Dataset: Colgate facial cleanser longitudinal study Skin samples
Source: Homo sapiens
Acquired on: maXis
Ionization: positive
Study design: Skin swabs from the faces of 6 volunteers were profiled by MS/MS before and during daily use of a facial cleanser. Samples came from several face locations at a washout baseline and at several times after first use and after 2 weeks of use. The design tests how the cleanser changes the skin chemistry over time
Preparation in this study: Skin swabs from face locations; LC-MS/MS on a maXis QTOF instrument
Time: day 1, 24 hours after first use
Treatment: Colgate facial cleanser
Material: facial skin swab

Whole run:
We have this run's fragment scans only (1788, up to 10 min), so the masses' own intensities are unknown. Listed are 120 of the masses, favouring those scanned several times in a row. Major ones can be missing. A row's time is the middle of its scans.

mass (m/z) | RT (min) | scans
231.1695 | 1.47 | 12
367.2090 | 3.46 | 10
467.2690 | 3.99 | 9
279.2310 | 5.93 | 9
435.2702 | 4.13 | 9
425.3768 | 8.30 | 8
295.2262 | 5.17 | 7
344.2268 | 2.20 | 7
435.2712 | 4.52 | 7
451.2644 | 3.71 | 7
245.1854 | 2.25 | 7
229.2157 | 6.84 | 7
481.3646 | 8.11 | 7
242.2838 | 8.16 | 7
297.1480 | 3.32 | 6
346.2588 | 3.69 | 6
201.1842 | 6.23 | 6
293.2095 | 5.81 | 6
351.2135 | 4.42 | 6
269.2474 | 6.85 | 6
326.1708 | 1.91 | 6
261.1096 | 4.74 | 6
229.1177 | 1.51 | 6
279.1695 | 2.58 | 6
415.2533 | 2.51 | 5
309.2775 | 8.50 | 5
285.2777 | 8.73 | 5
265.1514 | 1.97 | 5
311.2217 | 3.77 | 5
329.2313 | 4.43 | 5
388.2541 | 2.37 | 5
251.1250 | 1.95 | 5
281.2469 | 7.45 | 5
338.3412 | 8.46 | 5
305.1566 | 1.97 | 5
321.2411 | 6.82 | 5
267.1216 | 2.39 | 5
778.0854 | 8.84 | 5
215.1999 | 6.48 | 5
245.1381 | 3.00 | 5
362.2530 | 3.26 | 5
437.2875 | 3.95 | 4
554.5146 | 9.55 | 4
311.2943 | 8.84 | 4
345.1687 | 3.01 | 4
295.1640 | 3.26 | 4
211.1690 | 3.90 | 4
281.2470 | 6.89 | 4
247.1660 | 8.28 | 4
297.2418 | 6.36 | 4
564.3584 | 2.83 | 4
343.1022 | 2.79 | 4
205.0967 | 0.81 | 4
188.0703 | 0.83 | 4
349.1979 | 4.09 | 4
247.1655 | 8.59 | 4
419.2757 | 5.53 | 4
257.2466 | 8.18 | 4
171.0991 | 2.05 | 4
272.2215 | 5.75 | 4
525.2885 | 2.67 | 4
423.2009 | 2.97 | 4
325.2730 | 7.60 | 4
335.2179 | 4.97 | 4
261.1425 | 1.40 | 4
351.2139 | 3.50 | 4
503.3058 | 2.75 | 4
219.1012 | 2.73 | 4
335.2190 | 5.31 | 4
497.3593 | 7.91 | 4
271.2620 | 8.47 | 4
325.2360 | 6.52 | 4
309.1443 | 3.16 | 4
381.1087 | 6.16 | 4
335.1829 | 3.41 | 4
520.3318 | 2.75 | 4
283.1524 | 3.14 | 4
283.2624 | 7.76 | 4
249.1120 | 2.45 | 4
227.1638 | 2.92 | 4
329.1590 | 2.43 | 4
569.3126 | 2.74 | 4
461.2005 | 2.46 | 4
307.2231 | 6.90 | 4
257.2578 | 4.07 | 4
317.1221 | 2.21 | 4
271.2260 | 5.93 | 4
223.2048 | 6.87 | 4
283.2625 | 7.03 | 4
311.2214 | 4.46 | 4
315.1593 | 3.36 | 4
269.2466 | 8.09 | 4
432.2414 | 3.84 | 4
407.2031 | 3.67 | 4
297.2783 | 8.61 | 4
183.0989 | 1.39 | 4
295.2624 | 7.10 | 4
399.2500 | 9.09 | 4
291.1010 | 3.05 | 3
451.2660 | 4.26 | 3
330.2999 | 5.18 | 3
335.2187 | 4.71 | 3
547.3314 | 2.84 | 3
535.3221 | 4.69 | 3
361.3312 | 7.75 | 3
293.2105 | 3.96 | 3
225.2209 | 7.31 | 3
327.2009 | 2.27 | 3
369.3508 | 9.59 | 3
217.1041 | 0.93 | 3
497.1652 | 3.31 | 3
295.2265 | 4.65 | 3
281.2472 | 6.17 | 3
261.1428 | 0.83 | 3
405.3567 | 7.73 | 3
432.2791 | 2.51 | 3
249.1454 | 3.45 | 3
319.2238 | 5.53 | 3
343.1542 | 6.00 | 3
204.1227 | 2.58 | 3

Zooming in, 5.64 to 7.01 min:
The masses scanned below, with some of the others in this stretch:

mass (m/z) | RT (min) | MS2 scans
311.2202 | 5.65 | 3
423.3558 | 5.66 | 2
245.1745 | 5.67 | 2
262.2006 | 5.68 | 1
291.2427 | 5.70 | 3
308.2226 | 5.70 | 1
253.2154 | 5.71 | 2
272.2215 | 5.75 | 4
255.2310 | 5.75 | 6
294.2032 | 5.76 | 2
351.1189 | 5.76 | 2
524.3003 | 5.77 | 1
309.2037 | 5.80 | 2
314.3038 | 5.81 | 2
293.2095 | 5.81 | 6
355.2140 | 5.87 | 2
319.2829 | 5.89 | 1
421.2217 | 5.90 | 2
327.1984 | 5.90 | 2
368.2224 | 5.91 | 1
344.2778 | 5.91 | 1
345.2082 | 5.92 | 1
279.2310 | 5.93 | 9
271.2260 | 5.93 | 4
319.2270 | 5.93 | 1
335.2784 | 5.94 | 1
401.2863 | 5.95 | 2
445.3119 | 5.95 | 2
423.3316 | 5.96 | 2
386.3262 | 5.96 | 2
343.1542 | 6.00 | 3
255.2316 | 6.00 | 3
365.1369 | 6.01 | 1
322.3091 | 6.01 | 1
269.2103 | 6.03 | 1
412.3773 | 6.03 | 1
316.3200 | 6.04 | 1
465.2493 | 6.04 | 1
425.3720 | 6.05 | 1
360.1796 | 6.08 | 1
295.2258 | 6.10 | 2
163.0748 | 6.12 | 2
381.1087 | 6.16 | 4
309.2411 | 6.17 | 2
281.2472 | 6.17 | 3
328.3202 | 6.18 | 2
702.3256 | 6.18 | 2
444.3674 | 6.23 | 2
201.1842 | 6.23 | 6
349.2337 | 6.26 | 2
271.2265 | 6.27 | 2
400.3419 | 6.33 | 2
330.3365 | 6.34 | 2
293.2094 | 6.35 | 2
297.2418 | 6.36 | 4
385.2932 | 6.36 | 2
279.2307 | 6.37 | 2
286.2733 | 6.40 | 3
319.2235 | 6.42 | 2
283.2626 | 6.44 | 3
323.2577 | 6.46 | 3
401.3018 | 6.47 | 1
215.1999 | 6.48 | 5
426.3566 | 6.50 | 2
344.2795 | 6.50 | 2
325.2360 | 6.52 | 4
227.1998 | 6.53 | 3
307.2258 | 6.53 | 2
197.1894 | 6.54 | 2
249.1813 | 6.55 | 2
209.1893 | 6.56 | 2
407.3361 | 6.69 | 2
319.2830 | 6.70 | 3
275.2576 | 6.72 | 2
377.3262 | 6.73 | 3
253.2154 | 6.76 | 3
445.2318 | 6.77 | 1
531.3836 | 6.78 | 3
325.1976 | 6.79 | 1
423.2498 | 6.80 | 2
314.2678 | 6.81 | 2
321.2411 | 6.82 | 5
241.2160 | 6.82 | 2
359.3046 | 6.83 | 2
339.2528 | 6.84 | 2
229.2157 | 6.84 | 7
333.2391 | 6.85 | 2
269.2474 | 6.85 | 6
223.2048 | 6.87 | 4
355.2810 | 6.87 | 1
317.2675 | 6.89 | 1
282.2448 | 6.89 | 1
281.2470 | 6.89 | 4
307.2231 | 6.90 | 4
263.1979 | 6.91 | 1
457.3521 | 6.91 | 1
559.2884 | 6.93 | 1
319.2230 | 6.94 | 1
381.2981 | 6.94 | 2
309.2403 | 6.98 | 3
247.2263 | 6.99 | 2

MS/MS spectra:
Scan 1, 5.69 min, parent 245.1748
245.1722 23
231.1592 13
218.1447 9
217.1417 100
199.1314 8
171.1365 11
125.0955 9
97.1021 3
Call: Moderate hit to Diethyl azelate, CCOC(=O)CCCCCCCC(=O)OCC; C13H24O4 as [M+H]+. The formula is firmer than the structure.
Annotated peaks: m/z 97.1021 C7H13+ loss of C6H12O4 | m/z 125.0955 C8H13O+ loss of C5H12O3 | m/z 171.1365 C10H19O2+ loss of C3H6O2 | m/z 199.1314 C11H19O3+ loss of C2H6O | m/z 217.1417 C11H21O4+ loss of C2H4 | m/z 245.1722 C13H25O4+ precursor

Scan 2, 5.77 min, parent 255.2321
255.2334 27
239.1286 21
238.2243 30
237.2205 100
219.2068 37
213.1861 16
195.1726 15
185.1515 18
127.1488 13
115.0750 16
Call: Ion C16H31O2+, likely [M+H]+ of C16H30O2; structure open. Estimated probability 0.91.
Annotated peaks: m/z 115.0750 C6H11O2+ loss of C10H20 | m/z 127.1488 C9H19+ loss of C7H12O2 | m/z 185.1515 C11H21O2+ loss of C5H10 | m/z 195.1726 C13H23O+ loss of C3H8O | m/z 237.2205 C16H29O+ loss of H2O | m/z 255.2334 C16H31O2+ precursor

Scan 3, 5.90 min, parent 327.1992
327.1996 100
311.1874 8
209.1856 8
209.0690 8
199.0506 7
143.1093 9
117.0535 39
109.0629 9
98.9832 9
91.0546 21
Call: Best ion formula, uncertain: C18H31O3S+. This scan alone may not settle the call.

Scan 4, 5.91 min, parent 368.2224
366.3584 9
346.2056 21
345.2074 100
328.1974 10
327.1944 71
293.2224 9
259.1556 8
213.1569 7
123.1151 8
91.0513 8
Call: Best ion formula, uncertain: C18H35NNaO3S+. This ion alone may not settle the call. Some main peaks are unassigned, so the spectrum may be mixed.

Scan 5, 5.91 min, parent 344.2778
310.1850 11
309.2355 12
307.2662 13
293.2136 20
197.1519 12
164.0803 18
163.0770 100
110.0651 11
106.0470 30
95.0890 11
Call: Best ion formula, uncertain: C19H38NO4+. Some main peaks are unassigned, so the spectrum may be mixed.

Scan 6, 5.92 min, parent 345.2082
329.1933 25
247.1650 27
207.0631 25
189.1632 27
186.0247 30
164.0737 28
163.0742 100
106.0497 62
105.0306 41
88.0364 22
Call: Best ion formula, uncertain: C21H29O4+. This scan alone may not settle the call.

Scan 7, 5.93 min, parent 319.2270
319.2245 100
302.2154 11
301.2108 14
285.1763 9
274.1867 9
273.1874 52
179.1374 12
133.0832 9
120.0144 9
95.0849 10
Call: Best ion formula, uncertain: C20H31O3+. This scan alone may not settle the call.

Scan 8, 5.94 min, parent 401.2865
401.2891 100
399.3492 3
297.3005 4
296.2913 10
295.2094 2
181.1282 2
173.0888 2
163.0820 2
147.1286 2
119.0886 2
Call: Best ion formula, uncertain: C20H42NaO6+. This ion alone may not settle the call.

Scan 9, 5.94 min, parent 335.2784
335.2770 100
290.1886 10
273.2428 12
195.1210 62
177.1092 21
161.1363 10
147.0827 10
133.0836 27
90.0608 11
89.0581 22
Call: Ion C18H39O5+, likely [M+H]+ of C18H38O5; structure open.

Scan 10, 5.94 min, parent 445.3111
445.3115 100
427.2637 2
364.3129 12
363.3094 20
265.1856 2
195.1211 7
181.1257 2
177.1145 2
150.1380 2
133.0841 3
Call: Best ion formula, uncertain: C22H46NaO7+. This ion alone may not settle the call. Estimated probability 0.74.
Annotated peaks: m/z 133.0841 C6H13O3+ | m/z 195.1211 C8H19O5+ | m/z 363.3094 C20H43O5+ loss of C2H3NaO2 | m/z 445.3115 C22H46NaO7+ precursor

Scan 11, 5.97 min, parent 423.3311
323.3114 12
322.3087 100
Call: Best ion formula, uncertain: C22H47O7+. This scan alone may not settle the call.

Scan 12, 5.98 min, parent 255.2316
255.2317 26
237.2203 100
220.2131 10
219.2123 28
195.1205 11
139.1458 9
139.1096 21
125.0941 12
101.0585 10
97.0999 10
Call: Composition C16H31O2+; not identified further. Estimated probability 1.00.
Structure candidates for C16H30O2 [M+H]+, most likely first: 5-Dodecyldihydro-2(3H)-furanone, CCCCCCCCCCCCC1CCC(=O)O1 14% | none of these 86%
Annotated peaks: m/z 97.0999 C7H13+ loss of C9H18O2 | m/z 101.0585 C5H9O2+ loss of C11H22 | m/z 237.2203 C16H29O+ loss of H2O | m/z 255.2317 C16H31O2+ precursor

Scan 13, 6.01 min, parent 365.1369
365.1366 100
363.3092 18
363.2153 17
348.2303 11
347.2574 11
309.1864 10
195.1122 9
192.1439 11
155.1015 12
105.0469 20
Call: Composition C20H22NaO5+; not identified further. This ion alone may not settle the call.

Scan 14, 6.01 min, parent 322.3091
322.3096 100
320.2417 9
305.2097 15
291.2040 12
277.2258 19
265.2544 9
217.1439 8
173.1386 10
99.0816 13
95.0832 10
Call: Best ion formula, uncertain: C21H40NO+. This ion alone may not settle the call.

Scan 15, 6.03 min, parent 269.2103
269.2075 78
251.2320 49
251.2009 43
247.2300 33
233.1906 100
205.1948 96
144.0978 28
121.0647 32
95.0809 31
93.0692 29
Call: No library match. No formula scored well. Neutral losses: CH2O2 + H2O to 205.1948. Small ions: 93.0692 C7H9+.

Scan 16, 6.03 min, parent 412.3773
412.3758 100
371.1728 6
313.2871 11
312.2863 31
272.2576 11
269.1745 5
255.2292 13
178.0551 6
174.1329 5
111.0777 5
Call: Ion C25H50NO3+, likely [M+H]+ of C25H49NO3; structure open. This scan alone may not settle the call. Estimated probability 0.86.
Structure candidates for C25H49NO3 [M+H]+, most likely first: CCCCCCCCCCCCCC(=O)OCCN1C(C)(C)CC(O)CC1(C)C (in silico) 18% | none of these 82%
Annotated peaks: m/z 255.2292 C16H31O2+ loss of C9H19NO | m/z 272.2576 C16H34NO2+ loss of C9H16O | m/z 312.2863 C19H38NO2+ loss of C6H12O | m/z 412.3758 C25H50NO3+ precursor

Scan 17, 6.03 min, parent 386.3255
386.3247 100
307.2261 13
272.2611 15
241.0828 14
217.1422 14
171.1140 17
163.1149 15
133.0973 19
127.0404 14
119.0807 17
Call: Best ion formula, uncertain: C22H44NO4+. This scan alone may not settle the call. Some main peaks are unassigned, so the spectrum may be mixed.

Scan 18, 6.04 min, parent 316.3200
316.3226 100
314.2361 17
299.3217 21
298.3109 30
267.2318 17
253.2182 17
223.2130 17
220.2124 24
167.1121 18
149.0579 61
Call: Best ion formula, uncertain: C19H42NO2+. Some main peaks are unassigned, so the spectrum may be mixed.

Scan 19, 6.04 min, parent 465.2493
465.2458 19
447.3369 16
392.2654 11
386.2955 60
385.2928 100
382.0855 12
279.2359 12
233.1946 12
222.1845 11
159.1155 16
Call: Best ion formula, uncertain: C20H42NaO8S+. This scan alone may not settle the call.

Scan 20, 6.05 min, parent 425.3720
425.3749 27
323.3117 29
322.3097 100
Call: Tentatively CCCCCCCCC=CCCCCCCCC(=O)NCCC[N+](C)(C)CC(=O)[O-] or a related isomer (C25H48N2O3, [M+H]+). Estimated probability 0.66.
Annotated peaks: m/z 322.3097 C21H40NO+ loss of C4H9NO2 | m/z 425.3749 C25H49N2O3+ precursor

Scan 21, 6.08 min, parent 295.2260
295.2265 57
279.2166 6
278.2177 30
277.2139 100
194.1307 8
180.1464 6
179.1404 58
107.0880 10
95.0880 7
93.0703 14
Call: Ion C18H31O3+, likely [M+H]+ of C18H30O3; structure open. Estimated probability 0.94.
Annotated peaks: m/z 93.0703 C7H9+ | m/z 277.2139 C18H29O2+ loss of H2O | m/z 295.2265 C18H31O3+ precursor

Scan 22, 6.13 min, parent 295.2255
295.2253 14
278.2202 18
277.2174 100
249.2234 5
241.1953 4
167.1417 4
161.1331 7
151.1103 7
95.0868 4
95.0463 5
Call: Ion C18H31O3+, likely [M+H]+ of C18H30O3; structure open. Estimated probability 0.84.
Annotated peaks: m/z 151.1103 C10H15O+ loss of C8H16O2 | m/z 161.1331 C12H17+ loss of C6H14O3 | m/z 241.1953 C18H25+ loss of 3 H2O | m/z 277.2174 C18H29O2+ loss of H2O | m/z 295.2253 C18H31O3+ precursor

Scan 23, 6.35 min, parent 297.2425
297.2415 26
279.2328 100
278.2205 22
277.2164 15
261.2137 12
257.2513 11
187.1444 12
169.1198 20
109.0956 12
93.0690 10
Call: Composition C18H33O3+; not identified further. Estimated probability 0.99. Likely class: Fatty Acyls.
Annotated peaks: m/z 93.0690 C7H9+ | m/z 279.2328 C18H31O2+ loss of H2O | m/z 297.2415 C18H33O3+ precursor

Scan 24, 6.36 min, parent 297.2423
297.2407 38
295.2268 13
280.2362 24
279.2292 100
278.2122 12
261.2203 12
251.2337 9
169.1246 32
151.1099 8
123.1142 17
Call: Composition C18H33O3+; not identified further. Estimated probability 1.00.
Annotated peaks: m/z 151.1099 C10H15O+ loss of C8H18O2 | m/z 261.2203 C18H29O+ loss of 2 H2O | m/z 279.2292 C18H31O2+ loss of H2O | m/z 297.2407 C18H33O3+ precursor

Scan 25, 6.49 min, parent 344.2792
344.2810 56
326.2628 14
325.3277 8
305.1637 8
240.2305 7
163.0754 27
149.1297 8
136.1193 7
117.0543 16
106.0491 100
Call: Composition C19H38NO4+; not identified further. Estimated probability 0.99.
Annotated peaks: m/z 106.0491 C3H8NO3+ | m/z 117.0543 C5H9O3+ | m/z 163.0754 C10H11O2+ | m/z 240.2305 C15H30NO+ loss of C4H8O3 | m/z 344.2810 C19H38NO4+ precursor

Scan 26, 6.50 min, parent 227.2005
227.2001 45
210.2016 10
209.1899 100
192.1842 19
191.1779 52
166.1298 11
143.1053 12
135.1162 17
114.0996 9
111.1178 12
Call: Ion C14H27O2+, likely [M+H]+ of C14H26O2; structure open. Estimated probability 0.94.
Structure candidates for C14H26O2 [M+H]+, most likely first: 5-(5-methylnonyl)oxolan-2-one, CCCCC(C)CCCCC1CCC(=O)O1 14% | 5-[(3R,6S)-3,6-dimethyloctyl]oxolan-2-one, CCC(C)CCC(C)CCC1CCC(=O)O1 8% | 13-ethyl-oxacyclotridecan-2-one, CCC1CCCCCCCCCCC(=O)O1 6% | 9-hexyloxonan-2-one, CCCCCCC1CCCCCCC(=O)O1 5% | 8-heptyloxocan-2-one, CCCCCCCC1CCCCCC(=O)O1 5% | none of these 62%
Annotated peaks: m/z 143.1053 C8H15O2+ loss of C6H12 | m/z 191.1779 C14H23+ loss of 2 H2O | m/z 209.1899 C14H25O+ loss of H2O | m/z 227.2001 C14H27O2+ precursor

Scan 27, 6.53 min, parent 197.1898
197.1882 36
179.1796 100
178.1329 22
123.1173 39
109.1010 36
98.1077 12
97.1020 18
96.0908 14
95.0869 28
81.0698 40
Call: Composition C13H25O+; not identified further. Estimated probability 1.00.
Annotated peaks: m/z 81.0698 C6H9+ loss of C7H16O | m/z 97.1020 C7H13+ loss of C6H12O | m/z 109.1010 C8H13+ loss of C5H12O | m/z 123.1173 C9H15+ loss of C4H10O | m/z 179.1796 C13H23+ loss of H2O | m/z 197.1882 C13H25O+ precursor

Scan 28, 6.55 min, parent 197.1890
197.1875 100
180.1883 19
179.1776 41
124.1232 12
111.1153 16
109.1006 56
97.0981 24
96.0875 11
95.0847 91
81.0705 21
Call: Composition C13H25O+; not identified further. Estimated probability 1.00.
Annotated peaks: m/z 81.0705 C6H9+ loss of C7H16O | m/z 95.0847 C7H11+ loss of C6H14O | m/z 109.1006 C8H13+ loss of C5H12O | m/z 111.1153 C8H15+ loss of C5H10O | m/z 179.1776 C13H23+ loss of H2O | m/z 197.1875 C13H25O+ precursor

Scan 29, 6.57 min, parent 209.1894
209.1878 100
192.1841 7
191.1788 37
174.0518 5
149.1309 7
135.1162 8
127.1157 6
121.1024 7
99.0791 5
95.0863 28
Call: Elutes with scan 26, and together they fit one molecule, C14H26O2, as [M+H]+ there and [M+H-H2O]+ here. The ion is then C14H25O+.
Annotated peaks: m/z 95.0863 C7H11+ loss of C7H14O | m/z 99.0791 C6H11O+ loss of C8H14 | m/z 135.1162 C10H15+ loss of C4H10O | m/z 149.1309 C11H17+ loss of C3H8O | m/z 191.1788 C14H23+ loss of H2O | m/z 209.1878 C14H25O+ precursor

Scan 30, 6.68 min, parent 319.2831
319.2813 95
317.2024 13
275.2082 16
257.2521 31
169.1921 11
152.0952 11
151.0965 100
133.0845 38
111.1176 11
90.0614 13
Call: Ion C18H39O4+, likely [M+H]+ of C18H38O4; structure open. Estimated probability 0.96.
Structure candidates for C18H38O4 [M+H]+, most likely first: Triethylene Glycol Monododecyl Ether, CCCCCCCCCCCCOCCOCCOCCO 23% | none of these 77%
Annotated peaks: m/z 111.1176 C8H15+ | m/z 151.0965 C6H15O4+ loss of C12H24 | m/z 319.2813 C18H39O4+ precursor

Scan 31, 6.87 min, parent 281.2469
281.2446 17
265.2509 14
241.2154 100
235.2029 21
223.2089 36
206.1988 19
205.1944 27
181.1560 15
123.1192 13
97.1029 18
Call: Composition C18H33O2+; not identified further. Estimated probability 0.99.
Annotated peaks: m/z 205.1944 C15H25+ loss of C3H8O2 | m/z 235.2029 C16H27O+ loss of C2H6O | m/z 241.2154 C15H29O2+ loss of C3H4 | m/z 281.2446 C18H33O2+ precursor

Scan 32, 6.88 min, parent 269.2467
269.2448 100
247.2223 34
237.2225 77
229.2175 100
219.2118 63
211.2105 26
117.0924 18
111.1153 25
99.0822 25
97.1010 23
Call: Composition C17H33O2+; not identified further. This scan alone may not settle the call.

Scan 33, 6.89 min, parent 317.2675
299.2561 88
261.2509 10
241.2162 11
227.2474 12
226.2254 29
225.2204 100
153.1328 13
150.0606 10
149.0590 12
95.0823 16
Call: A weak lead: MG 15:0, C18H36O4, [M+H]+. This scan alone may not settle the call. Estimated probability 0.54.
Annotated peaks: m/z 225.2204 C15H29O+ loss of C3H8O3 | m/z 241.2162 C15H29O2+ loss of C3H8O2 | m/z 299.2561 C18H35O3+ loss of H2O

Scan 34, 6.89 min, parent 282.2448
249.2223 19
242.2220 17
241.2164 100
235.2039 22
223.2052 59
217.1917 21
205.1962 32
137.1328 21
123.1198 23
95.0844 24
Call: Best ion formula, uncertain: C17H32NO2+. This scan alone may not settle the call. Estimated probability 0.82.
Structure candidates for C17H28O2 [M+NH4]+, most likely first: 3,7,11-Trimethyl-2,6,10-dodecatrienyl acetate, CC(=O)OCC=C(C)CCC=C(C)CCC=C(C)C 18% | Cedryl acetate, CC(=O)OC1(C)CCC23CC1C(C)(C)C2CCC3C 7% | none of these 75%
Annotated peaks: m/z 95.0844 C7H11+ loss of C10H21NO2 | m/z 137.1328 C10H17+ loss of C7H15NO2 | m/z 223.2052 C15H27O+ loss of C2H5NO | m/z 235.2039 C16H27O+ loss of CH5NO | m/z 241.2164 C15H29O2+ loss of C2H3N

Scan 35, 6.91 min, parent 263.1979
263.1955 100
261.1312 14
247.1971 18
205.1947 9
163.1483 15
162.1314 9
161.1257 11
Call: Composition C15H28NaO2+; not identified further. This ion alone may not settle the call.

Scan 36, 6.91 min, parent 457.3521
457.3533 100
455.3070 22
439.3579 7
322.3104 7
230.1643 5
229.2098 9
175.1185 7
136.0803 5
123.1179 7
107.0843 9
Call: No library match. No formula scored well.

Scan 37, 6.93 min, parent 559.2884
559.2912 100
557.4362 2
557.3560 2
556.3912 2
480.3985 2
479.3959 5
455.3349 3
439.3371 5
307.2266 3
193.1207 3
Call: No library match. No formula scored well.

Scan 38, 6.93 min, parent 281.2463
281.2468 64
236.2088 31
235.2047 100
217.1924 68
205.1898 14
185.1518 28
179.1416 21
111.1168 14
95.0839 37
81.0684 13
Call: A weak lead: FA 16:2 ethyl ester, C18H32O2, [M+H]+. Estimated probability 0.62.
Annotated peaks: m/z 81.0684 C6H9+ | m/z 95.0839 C7H11+ loss of C11H22O2 | m/z 111.1168 C8H15+ loss of C10H18O2 | m/z 179.1416 C12H19O+ loss of C6H14O | m/z 185.1518 C11H21O2+ loss of C7H12 | m/z 235.2047 C16H27O+ loss of C2H6O | m/z 281.2468 C18H33O2+ precursor

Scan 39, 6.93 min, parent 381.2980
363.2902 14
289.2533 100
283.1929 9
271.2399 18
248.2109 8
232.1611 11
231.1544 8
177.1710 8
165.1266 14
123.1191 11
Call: Composition C23H41O4+; not identified further. Estimated probability 0.92.
Annotated peaks: m/z 165.1266 C11H17O+ | m/z 271.2399 C20H31+ | m/z 289.2533 C20H33O+ loss of C3H8O3 | m/z 363.2902 C23H39O3+ loss of H2O

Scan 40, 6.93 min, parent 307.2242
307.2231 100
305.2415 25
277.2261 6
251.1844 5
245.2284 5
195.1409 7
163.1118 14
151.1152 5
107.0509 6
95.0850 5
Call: Best ion formula, uncertain: C19H31O3+. This scan alone may not settle the call.

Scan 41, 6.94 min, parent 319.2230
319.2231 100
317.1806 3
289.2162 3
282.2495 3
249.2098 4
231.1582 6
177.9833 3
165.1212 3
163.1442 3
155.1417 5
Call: Composition C18H32NaO3+; not identified further. This ion alone may not settle the call.

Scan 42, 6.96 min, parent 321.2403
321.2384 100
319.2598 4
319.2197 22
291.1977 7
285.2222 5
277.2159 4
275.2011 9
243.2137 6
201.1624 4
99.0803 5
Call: Best ion formula, uncertain: C20H33O3+. This scan alone may not settle the call.

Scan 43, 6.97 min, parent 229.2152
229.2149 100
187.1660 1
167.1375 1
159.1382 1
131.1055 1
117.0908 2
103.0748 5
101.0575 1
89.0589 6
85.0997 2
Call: Likely the lipid FA 14:0 (C14H28O2, [M+H]+). Estimated probability 0.77.
Annotated peaks: m/z 85.0997 C6H13+ loss of C8H16O2 | m/z 103.0748 C5H11O2+ loss of C9H18 | m/z 117.0908 C6H13O2+ loss of C8H16 | m/z 131.1055 C7H15O2+ loss of C7H14 | m/z 159.1382 C9H19O2+ loss of C5H10 | m/z 229.2149 C14H29O2+ precursor

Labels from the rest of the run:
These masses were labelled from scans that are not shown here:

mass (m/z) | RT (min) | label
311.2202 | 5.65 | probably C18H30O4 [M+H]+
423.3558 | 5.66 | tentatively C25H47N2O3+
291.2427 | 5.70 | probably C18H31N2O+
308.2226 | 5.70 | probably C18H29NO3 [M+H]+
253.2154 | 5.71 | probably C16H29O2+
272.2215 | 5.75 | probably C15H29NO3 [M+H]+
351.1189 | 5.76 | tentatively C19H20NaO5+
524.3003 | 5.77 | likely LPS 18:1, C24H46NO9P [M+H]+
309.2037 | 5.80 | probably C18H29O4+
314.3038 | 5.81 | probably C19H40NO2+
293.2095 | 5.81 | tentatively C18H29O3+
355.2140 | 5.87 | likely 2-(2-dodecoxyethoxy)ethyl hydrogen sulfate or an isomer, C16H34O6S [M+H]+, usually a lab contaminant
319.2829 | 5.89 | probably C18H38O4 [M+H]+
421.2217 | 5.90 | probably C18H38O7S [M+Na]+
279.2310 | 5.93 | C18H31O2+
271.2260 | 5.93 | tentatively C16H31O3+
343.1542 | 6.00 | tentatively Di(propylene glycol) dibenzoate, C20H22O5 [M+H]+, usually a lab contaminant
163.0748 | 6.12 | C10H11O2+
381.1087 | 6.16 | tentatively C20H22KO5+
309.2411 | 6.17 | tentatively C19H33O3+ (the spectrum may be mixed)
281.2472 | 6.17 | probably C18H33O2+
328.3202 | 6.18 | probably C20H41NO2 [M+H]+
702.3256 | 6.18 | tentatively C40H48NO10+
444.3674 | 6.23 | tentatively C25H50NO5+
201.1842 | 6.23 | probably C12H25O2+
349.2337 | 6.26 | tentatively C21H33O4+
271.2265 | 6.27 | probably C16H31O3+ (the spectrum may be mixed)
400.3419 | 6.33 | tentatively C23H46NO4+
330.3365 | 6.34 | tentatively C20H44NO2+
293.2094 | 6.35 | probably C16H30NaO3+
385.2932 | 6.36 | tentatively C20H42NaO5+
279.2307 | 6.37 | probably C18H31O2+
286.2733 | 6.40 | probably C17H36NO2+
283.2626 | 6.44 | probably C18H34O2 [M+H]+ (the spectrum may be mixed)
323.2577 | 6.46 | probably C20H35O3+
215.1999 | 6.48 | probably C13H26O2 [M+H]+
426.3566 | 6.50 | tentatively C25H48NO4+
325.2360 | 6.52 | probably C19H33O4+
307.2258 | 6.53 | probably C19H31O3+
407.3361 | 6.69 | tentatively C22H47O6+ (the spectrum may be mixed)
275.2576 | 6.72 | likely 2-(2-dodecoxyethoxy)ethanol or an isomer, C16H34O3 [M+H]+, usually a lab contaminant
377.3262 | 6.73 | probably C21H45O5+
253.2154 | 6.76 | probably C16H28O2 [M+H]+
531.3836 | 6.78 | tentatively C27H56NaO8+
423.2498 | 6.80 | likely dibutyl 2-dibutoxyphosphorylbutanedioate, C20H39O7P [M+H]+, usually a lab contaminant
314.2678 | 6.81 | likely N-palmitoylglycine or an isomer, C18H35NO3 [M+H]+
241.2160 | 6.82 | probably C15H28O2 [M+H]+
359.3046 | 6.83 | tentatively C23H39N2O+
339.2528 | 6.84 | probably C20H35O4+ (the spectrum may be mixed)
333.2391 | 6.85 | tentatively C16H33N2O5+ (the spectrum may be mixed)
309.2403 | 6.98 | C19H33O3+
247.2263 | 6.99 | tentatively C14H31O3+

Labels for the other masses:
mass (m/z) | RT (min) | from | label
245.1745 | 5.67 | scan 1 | tentatively Diethyl azelate or an isomer, C13H24O4 [M+H]+, usually a lab contaminant
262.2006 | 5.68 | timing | probably [M+NH4]+ of the molecule that gives 245.1745 (tentatively Diethyl azelate or an isomer), usually a lab contaminant
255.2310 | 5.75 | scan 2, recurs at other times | probably C16H30O2 [M+H]+ (perhaps background, or a peak's tail)
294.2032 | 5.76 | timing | probably [M+Na]+ of the molecule that gives 272.2215 (C15H29NO3)
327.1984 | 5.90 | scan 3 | tentatively C18H31O3S+
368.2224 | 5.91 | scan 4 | tentatively C18H35NNaO3S+ (the spectrum may be mixed)
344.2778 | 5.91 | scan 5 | tentatively C19H38NO4+ (the spectrum may be mixed)
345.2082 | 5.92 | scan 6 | tentatively C21H29O4+
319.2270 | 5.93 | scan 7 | tentatively C20H31O3+
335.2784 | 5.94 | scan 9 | probably C18H38O5 [M+H]+
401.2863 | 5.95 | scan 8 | tentatively C20H42NaO6+
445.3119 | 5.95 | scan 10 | tentatively C22H46NaO7+
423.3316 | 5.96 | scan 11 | tentatively C22H47O7+
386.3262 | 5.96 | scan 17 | tentatively C22H44NO4+ (the spectrum may be mixed)
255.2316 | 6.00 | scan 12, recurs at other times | C16H31O2+ (perhaps background, or a peak's tail)
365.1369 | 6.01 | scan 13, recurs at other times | probably C20H22NaO5+ (perhaps background, or a peak's tail)
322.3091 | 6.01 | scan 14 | tentatively C21H40NO+
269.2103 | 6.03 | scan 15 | not assigned
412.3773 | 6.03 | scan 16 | probably C25H49NO3 [M+H]+
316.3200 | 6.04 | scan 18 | tentatively C19H42NO2+ (the spectrum may be mixed)
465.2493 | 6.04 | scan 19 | tentatively C20H42NaO8S+
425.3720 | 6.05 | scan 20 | tentatively CCCCCCCCC=CCCCCCCCC(=O)NCCC[N+](C)(C)CC(=O)[O-] or an isomer, C25H48N2O3 [M+H]+, usually a lab contaminant
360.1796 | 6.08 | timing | probably [M+NH4]+ of the molecule that gives 343.1542 (tentatively Di(propylene glycol) dibenzoate), usually a lab contaminant
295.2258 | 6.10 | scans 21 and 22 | probably C18H30O3 [M+H]+
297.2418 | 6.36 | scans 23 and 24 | C18H33O3+
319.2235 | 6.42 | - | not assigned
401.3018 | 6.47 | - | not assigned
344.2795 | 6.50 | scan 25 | C19H38NO4+
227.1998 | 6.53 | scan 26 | probably C14H26O2 [M+H]+
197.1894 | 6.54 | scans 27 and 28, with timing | probably [M+H-H2O]+ of the molecule that gives 215.1999 (C13H26O2)
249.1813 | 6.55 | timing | probably [M+Na]+ of the molecule that gives 227.1998 (C14H26O2)
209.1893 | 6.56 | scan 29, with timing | probably [M+H-H2O]+ of the molecule that gives 227.1998 (C14H26O2)
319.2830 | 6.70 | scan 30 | probably C18H38O4 [M+H]+
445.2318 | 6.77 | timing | probably [M+Na]+ of the molecule that gives 423.2498 (likely dibutyl 2-dibutoxyphosphorylbutanedioate), usually a lab contaminant
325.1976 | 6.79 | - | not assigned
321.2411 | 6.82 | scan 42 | tentatively C20H33O3+
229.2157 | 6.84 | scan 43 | likely FA 14:0, C14H28O2 [M+H]+
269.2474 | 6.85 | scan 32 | probably C17H33O2+
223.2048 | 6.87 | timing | probably [M+H-H2O]+ of the molecule that gives 241.2160 (C15H28O2)
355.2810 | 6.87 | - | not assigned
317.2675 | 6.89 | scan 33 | tentatively MG 15:0, C18H36O4 [M+H]+
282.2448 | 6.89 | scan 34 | tentatively C17H32NO2+
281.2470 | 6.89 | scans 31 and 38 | tentatively FA 16:2 ethyl ester, C18H32O2 [M+H]+
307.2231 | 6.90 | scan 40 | tentatively C19H31O3+
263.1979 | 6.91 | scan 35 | probably C15H28NaO2+
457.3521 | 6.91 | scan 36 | not assigned
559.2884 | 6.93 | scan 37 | not assigned
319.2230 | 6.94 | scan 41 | probably C18H32NaO3+
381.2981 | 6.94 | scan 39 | C23H41O4+

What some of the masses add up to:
- At 5.67 min, 2 masses probably come from one molecule, tentatively Diethyl azelate or an isomer (C13H24O4), usually a lab contaminant: 245.1745 [M+H]+ and 262.2006 [M+NH4]+.
- At 5.75 min, 2 masses probably come from one molecule, C15H29NO3: 272.2215 [M+H]+ and 294.2032 [M+Na]+.
- At 6.00 min, 2 masses probably come from one molecule, tentatively Di(propylene glycol) dibenzoate (C20H22O5), usually a lab contaminant: 343.1542 [M+H]+ and 360.1796 [M+NH4]+.
- At 6.48 min, 2 masses probably come from one molecule, C13H26O2: 215.1999 [M+H]+ and 197.1894 [M+H-H2O]+.
- At 6.53 min, 3 masses probably come from one molecule, C14H26O2: 227.1998 [M+H]+, 249.1813 [M+Na]+ and 209.1893 [M+H-H2O]+.
- At 6.80 min, 2 masses probably come from one molecule, likely dibutyl 2-dibutoxyphosphorylbutanedioate (C20H39O7P), usually a lab contaminant: 423.2498 [M+H]+ and 445.2318 [M+Na]+.
- At 6.82 min, 2 masses probably come from one molecule, C15H28O2: 241.2160 [M+H]+ and 223.2048 [M+H-H2O]+.